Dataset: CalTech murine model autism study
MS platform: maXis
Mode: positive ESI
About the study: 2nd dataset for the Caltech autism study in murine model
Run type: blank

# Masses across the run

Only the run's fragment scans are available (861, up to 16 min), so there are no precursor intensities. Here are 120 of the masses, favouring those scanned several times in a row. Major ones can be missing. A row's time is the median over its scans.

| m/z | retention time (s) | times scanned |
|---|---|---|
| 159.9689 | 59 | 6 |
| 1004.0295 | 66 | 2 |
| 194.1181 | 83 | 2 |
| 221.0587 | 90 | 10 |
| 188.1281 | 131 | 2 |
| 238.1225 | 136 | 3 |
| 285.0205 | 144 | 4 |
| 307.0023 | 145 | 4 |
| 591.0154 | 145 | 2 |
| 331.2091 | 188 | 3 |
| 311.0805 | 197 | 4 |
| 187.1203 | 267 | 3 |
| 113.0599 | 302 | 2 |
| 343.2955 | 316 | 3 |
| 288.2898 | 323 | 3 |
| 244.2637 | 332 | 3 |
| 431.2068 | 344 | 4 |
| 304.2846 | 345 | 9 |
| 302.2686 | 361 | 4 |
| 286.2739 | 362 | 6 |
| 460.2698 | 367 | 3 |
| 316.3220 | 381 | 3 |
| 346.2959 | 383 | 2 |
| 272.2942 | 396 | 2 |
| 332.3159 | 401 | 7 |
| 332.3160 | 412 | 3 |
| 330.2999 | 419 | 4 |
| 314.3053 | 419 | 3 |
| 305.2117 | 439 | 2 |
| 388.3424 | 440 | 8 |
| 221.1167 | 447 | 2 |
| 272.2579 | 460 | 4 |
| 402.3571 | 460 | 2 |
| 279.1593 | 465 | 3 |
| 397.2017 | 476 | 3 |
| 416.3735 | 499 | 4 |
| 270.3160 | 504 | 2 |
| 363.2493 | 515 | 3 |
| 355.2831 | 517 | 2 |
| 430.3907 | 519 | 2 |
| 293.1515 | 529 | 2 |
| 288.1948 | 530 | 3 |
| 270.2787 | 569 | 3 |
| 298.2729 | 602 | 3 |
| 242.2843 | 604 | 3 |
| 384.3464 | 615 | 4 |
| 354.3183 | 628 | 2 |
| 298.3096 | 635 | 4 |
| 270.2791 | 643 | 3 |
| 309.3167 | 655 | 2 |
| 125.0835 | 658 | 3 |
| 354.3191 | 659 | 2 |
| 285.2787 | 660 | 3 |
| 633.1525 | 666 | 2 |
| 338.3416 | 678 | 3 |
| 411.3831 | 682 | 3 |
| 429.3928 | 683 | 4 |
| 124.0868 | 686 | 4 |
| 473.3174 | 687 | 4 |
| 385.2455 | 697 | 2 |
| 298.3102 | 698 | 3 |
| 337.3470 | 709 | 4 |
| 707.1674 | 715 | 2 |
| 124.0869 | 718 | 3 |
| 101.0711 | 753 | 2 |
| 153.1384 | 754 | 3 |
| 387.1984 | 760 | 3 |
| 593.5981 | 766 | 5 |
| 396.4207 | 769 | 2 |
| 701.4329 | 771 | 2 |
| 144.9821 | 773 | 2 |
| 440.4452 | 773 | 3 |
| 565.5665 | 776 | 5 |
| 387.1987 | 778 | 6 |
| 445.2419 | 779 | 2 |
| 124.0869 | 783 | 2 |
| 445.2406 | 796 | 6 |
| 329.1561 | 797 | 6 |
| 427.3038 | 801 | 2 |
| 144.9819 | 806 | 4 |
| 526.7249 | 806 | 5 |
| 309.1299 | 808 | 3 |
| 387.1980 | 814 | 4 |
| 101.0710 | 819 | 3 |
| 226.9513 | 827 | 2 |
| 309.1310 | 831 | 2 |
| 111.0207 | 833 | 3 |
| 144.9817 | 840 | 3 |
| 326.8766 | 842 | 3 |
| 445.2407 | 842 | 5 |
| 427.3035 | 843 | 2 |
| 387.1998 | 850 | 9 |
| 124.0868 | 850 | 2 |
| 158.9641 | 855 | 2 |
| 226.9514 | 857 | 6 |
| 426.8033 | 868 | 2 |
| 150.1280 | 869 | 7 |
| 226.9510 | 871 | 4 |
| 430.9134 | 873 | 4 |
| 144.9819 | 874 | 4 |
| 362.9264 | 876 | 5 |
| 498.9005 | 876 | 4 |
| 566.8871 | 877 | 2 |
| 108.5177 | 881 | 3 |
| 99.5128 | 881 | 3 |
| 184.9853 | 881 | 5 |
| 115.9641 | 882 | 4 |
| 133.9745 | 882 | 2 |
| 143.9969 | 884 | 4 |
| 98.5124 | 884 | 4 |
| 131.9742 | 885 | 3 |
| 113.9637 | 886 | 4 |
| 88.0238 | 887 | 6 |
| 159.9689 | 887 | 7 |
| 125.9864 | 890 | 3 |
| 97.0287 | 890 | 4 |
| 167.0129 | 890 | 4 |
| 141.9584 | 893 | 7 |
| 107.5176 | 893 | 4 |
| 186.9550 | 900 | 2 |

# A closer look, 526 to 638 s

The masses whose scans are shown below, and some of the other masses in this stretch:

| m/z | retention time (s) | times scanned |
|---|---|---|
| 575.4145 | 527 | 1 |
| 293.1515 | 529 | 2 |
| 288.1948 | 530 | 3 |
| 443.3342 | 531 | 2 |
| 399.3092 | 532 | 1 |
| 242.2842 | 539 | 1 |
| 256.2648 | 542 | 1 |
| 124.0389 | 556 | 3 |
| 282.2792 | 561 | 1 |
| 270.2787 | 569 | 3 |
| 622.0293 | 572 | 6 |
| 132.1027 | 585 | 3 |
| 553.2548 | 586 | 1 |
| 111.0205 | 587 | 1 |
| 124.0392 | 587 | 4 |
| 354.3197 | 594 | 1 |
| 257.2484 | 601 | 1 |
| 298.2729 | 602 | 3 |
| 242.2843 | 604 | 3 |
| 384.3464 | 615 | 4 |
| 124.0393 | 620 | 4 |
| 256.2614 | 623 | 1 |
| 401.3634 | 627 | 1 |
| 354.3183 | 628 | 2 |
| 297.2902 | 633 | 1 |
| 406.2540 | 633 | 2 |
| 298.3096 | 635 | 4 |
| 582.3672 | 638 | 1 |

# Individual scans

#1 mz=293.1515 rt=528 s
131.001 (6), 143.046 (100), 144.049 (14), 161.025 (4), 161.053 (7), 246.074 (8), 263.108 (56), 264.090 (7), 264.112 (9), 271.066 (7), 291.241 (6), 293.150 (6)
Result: Ion formula probably C18H22NaO2+. Another ion of the same compound would help confirm this. Confidence 0.88.
Assigned peaks:
293.150 precursor
143.046 C8H8NaO+ (C10H14O lost)

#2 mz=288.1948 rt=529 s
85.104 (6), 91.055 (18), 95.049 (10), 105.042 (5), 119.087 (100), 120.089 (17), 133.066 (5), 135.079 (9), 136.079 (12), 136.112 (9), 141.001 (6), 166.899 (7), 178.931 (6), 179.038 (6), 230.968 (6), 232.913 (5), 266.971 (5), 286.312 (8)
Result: Ion formula probably C18H26NO2+. Confidence 0.66.
Assigned peaks:
136.112 C9H14N+ (C9H12O2 lost)
135.079 C9H11O+ (C9H15NO lost)
133.066 C9H9O+ (C9H17NO lost)
119.087 C9H11+ (C9H15NO2 lost)
95.049 C6H7O+ (C12H19NO lost)
91.055 C7H7+ (C11H19NO2 lost)

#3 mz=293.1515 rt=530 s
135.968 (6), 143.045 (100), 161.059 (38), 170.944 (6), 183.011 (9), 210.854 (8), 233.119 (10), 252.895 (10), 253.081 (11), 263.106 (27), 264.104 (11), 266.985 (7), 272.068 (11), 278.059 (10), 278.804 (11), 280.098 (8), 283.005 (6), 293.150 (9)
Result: Ion formula probably C18H22NaO2+. Another ion of the same compound would help confirm this. Confidence 0.88.
Assigned peaks:
293.150 precursor
161.059 C10H9O2+ (C8H13Na lost)
143.045 C8H8NaO+ (C10H14O lost)

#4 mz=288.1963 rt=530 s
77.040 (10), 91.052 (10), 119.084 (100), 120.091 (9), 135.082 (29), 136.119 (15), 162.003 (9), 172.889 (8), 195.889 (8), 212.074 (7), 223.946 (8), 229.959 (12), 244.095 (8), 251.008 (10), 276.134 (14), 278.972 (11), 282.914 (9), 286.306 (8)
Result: Ion formula probably C18H26NO2+.

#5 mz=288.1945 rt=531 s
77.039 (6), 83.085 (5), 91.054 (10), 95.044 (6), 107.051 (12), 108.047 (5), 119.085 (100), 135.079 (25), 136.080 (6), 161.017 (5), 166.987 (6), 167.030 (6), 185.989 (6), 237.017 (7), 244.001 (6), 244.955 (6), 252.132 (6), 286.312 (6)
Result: Ion formula probably C18H26NO2+. A better scan would help confirm this. Confidence 0.88.
Assigned peaks:
135.079 C9H11O+ (C9H15NO lost)
119.085 C9H11+ (C9H15NO2 lost)
91.054 C7H7+ (C11H19NO2 lost)
83.085 C6H11+
77.039 C6H5+

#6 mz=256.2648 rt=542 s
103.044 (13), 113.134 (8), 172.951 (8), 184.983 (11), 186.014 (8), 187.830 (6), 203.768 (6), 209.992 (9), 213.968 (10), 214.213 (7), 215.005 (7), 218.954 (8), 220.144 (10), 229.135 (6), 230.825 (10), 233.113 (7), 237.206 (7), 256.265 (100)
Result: Ion formula probably C16H34NO+. A better scan would help confirm this.

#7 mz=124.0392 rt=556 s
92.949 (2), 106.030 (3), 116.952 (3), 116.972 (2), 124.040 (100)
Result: Likely formula C6H5NO2 ([M+H]+, ion C6H6NO2+).

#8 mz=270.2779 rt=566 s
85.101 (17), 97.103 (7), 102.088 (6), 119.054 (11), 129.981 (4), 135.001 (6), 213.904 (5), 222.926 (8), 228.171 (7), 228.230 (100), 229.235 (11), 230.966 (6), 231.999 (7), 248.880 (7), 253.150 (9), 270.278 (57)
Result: Likely formula C17H35NO ([M+H]+, ion C17H36NO+). A better scan would help confirm this. Confidence 0.79.
Assigned peaks:
270.278 precursor
228.230 C14H30NO+ (C3H6 lost)
85.101 C6H13+ (C11H23NO lost)

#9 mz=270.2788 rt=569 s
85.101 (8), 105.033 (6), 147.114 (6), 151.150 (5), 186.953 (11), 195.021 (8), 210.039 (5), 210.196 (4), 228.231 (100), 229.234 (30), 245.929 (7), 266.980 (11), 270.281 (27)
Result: Likely formula C17H35NO ([M+H]+, ion C17H36NO+). A better scan would help confirm this. Confidence 0.79.
Assigned peaks:
270.281 precursor
228.231 C14H30NO+ (C3H6 lost)
85.101 C6H13+ (C11H23NO lost)

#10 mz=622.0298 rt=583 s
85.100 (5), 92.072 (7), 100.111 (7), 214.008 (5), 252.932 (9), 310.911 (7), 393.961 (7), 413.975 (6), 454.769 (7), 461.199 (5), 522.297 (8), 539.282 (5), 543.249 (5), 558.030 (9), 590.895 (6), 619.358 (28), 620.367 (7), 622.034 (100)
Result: Unknown.

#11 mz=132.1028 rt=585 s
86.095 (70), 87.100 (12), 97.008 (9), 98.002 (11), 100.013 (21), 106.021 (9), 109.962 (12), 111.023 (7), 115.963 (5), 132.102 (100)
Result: Ion formula probably C6H14NO2+. A better scan would help confirm this.

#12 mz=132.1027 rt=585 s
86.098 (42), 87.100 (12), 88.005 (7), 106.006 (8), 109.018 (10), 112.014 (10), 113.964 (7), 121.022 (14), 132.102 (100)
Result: Ion formula probably C6H14NO2+. A better scan would help confirm this.

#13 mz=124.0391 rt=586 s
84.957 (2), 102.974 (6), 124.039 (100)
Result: Composition C6H6NO2+; not identified further. A better scan would help confirm this.

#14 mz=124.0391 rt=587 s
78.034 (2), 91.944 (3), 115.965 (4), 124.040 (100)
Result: Likely formula C6H5NO2 ([M+H]+, ion C6H6NO2+).

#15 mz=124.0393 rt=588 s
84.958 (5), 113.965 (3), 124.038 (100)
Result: Composition C6H6NO2+; not identified further. A better scan would help confirm this.

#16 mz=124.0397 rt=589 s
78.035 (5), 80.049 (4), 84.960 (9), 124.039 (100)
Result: [M+H]+ of C6H5NO2, probably nicotinic acid, O=C(O)c1cccnc1. Confidence 0.75.
Chance of each structure for C6H5NO2 [M+H]+:
0.75 nicotinic acid, O=C(O)c1cccnc1
0.25 none of these
Assigned peaks:
124.039 precursor
80.049 C5H6N+ (CO2 lost)
78.035 C5H4N+ (CH2O2 lost)

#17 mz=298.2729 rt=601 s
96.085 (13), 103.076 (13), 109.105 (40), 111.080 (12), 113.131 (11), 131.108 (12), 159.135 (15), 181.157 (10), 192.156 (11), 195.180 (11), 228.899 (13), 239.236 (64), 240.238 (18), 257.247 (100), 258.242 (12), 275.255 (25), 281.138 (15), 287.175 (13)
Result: Composition C18H36NO2+; not identified further. Confidence 0.95.
Assigned peaks:
258.242 C15H32NO2+ (C3H4 lost)
257.247 C16H33O2+ (C2H3N lost)
239.236 C16H31O+ (C2H5NO lost)
181.157 C12H21O+ (C6H15NO lost)
113.131 C8H17+ (C10H19NO2 lost)
111.080 C7H11O+ (C11H25NO lost)
103.076 C5H11O2+ (C13H25N lost)

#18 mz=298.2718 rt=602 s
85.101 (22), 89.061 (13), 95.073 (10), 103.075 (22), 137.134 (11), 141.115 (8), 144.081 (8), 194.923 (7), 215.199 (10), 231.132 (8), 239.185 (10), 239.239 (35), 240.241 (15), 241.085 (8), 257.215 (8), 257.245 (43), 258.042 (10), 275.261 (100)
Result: Composition C18H36NO2+; not identified further. A better scan would help confirm this.

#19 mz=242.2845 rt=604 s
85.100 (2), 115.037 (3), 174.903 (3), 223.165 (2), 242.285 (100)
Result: Ion formula probably C16H36N+.

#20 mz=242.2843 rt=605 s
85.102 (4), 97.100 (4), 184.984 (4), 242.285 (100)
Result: Composition C16H36N+; not identified further. Confidence 1.00. Class: Organonitrogen compounds.
Assigned peaks:
242.285 precursor
97.100 C7H13+
85.102 C6H13+ (C10H23N lost)

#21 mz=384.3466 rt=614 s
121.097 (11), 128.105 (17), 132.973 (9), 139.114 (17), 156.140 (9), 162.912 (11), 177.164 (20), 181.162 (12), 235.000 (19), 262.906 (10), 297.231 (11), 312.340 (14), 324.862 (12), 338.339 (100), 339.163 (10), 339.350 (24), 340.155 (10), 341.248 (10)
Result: Composition C23H46NO3+; not identified further. Confidence 0.97.
Assigned peaks:
338.339 C22H44NO+ (CH2O2 lost)
177.164 C13H21+

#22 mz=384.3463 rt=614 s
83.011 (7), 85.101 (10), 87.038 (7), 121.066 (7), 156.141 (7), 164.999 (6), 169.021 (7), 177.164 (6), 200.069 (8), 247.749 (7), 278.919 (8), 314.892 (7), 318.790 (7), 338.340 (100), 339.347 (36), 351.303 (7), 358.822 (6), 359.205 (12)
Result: Composition C23H46NO3+; not identified further. Confidence 0.98.
Assigned peaks:
338.340 C22H44NO+ (CH2O2 lost)
177.164 C13H21+
121.066 C8H9O+
85.101 C6H13+

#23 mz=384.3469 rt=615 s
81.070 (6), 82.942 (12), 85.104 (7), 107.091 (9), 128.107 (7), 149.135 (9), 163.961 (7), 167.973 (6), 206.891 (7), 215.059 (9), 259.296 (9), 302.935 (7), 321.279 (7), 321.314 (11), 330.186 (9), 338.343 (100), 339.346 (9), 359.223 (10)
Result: Composition C23H46NO3+; not identified further. Confidence 0.98.
Assigned peaks:
338.343 C22H44NO+ (CH2O2 lost)
321.314 C22H41O+ (CH5NO2 lost)
321.279 C21H37O2+
128.107 C7H14NO+
81.070 C6H9+

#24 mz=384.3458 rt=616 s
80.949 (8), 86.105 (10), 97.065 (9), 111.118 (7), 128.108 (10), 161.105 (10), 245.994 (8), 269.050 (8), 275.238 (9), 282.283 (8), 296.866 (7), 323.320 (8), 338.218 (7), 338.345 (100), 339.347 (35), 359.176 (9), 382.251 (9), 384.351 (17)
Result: Ion formula probably C23H46NO3+.

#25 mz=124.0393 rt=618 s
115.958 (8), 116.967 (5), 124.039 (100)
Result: Ion formula probably C6H6NO2+. A better scan would help confirm this.

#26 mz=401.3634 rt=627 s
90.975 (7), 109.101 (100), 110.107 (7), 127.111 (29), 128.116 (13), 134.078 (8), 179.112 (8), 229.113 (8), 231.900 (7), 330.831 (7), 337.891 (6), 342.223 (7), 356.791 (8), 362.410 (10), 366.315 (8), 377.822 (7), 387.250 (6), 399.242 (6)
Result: Ion formula probably C24H49O4+. Confidence 0.59.
Assigned peaks:
127.111 C8H15O+
109.101 C8H13+

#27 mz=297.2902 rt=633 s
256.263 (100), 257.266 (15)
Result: Ion formula probably C18H37N2O+. A better scan would help confirm this. Confidence 0.69.
Assigned peaks:
256.263 C16H34NO+ (C2H3N lost)

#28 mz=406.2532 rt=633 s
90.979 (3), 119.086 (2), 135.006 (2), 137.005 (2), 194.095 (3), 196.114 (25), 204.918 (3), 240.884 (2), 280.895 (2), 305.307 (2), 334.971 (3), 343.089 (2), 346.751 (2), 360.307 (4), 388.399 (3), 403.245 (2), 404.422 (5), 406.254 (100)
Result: Ion formula probably C30H32N+.

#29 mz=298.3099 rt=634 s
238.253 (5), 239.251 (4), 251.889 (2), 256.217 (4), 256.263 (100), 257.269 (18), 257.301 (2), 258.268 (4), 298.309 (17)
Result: Likely formula C19H39NO ([M+H]+, ion C19H40NO+). Confidence 0.92. Class: Fatty Acyls. A better scan would help confirm this.
Assigned peaks:
298.309 precursor
256.263 C16H34NO+ (C3H6 lost)
238.253 C16H32N+ (C3H8O lost)

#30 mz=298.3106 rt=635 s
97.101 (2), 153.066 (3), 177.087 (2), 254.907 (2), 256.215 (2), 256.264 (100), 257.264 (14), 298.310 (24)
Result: Likely formula C19H39NO ([M+H]+, ion C19H40NO+). Confidence 0.92. Class: Fatty Acyls. A better scan would help confirm this.
Assigned peaks:
298.310 precursor
256.264 C16H34NO+ (C3H6 lost)

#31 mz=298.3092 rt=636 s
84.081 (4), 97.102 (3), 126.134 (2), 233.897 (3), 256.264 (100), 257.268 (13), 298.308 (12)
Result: Likely formula C19H39NO ([M+H]+, ion C19H40NO+). A better scan would help confirm this. Confidence 0.85.
Assigned peaks:
298.308 precursor
256.264 C16H34NO+ (C3H6 lost)
84.081 C5H10N+

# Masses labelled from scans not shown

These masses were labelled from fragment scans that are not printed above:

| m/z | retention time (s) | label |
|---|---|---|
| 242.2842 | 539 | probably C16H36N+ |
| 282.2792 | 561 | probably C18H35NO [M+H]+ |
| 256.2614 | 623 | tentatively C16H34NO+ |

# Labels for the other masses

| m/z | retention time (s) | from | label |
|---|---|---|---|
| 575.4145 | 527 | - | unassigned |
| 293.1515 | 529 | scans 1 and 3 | tentatively C18H22NaO2+ |
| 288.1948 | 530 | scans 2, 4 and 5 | tentatively C18H26NO2+ |
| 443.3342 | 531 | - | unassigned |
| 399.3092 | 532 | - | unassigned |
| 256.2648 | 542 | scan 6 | tentatively C16H34NO+ |
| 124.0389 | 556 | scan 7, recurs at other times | probably C6H5NO2 [M+H]+ (perhaps background, or a peak's tail) |
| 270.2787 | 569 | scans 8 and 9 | probably C17H35NO [M+H]+ |
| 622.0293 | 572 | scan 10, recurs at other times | unassigned (perhaps background, or a peak's tail) |
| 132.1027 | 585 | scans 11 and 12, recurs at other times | tentatively C6H14NO2+ (perhaps background, or a peak's tail) |
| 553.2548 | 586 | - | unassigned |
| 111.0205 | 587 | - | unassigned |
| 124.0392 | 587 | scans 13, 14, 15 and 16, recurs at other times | likely nicotinic acid, C6H5NO2 [M+H]+ (perhaps background, or a peak's tail) |
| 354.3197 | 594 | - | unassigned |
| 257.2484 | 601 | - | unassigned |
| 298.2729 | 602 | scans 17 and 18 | C18H36NO2+ |
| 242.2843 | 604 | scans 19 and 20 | tentatively C16H36N+ |
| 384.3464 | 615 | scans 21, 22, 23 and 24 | C23H46NO3+ |
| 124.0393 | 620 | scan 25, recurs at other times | tentatively C6H6NO2+ (perhaps background, or a peak's tail) |
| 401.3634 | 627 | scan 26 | tentatively C24H49O4+ |
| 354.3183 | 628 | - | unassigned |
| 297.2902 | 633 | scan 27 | tentatively C18H37N2O+ |
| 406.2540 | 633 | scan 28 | tentatively C30H32N+ |
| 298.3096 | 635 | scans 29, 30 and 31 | probably C19H39NO [M+H]+ |
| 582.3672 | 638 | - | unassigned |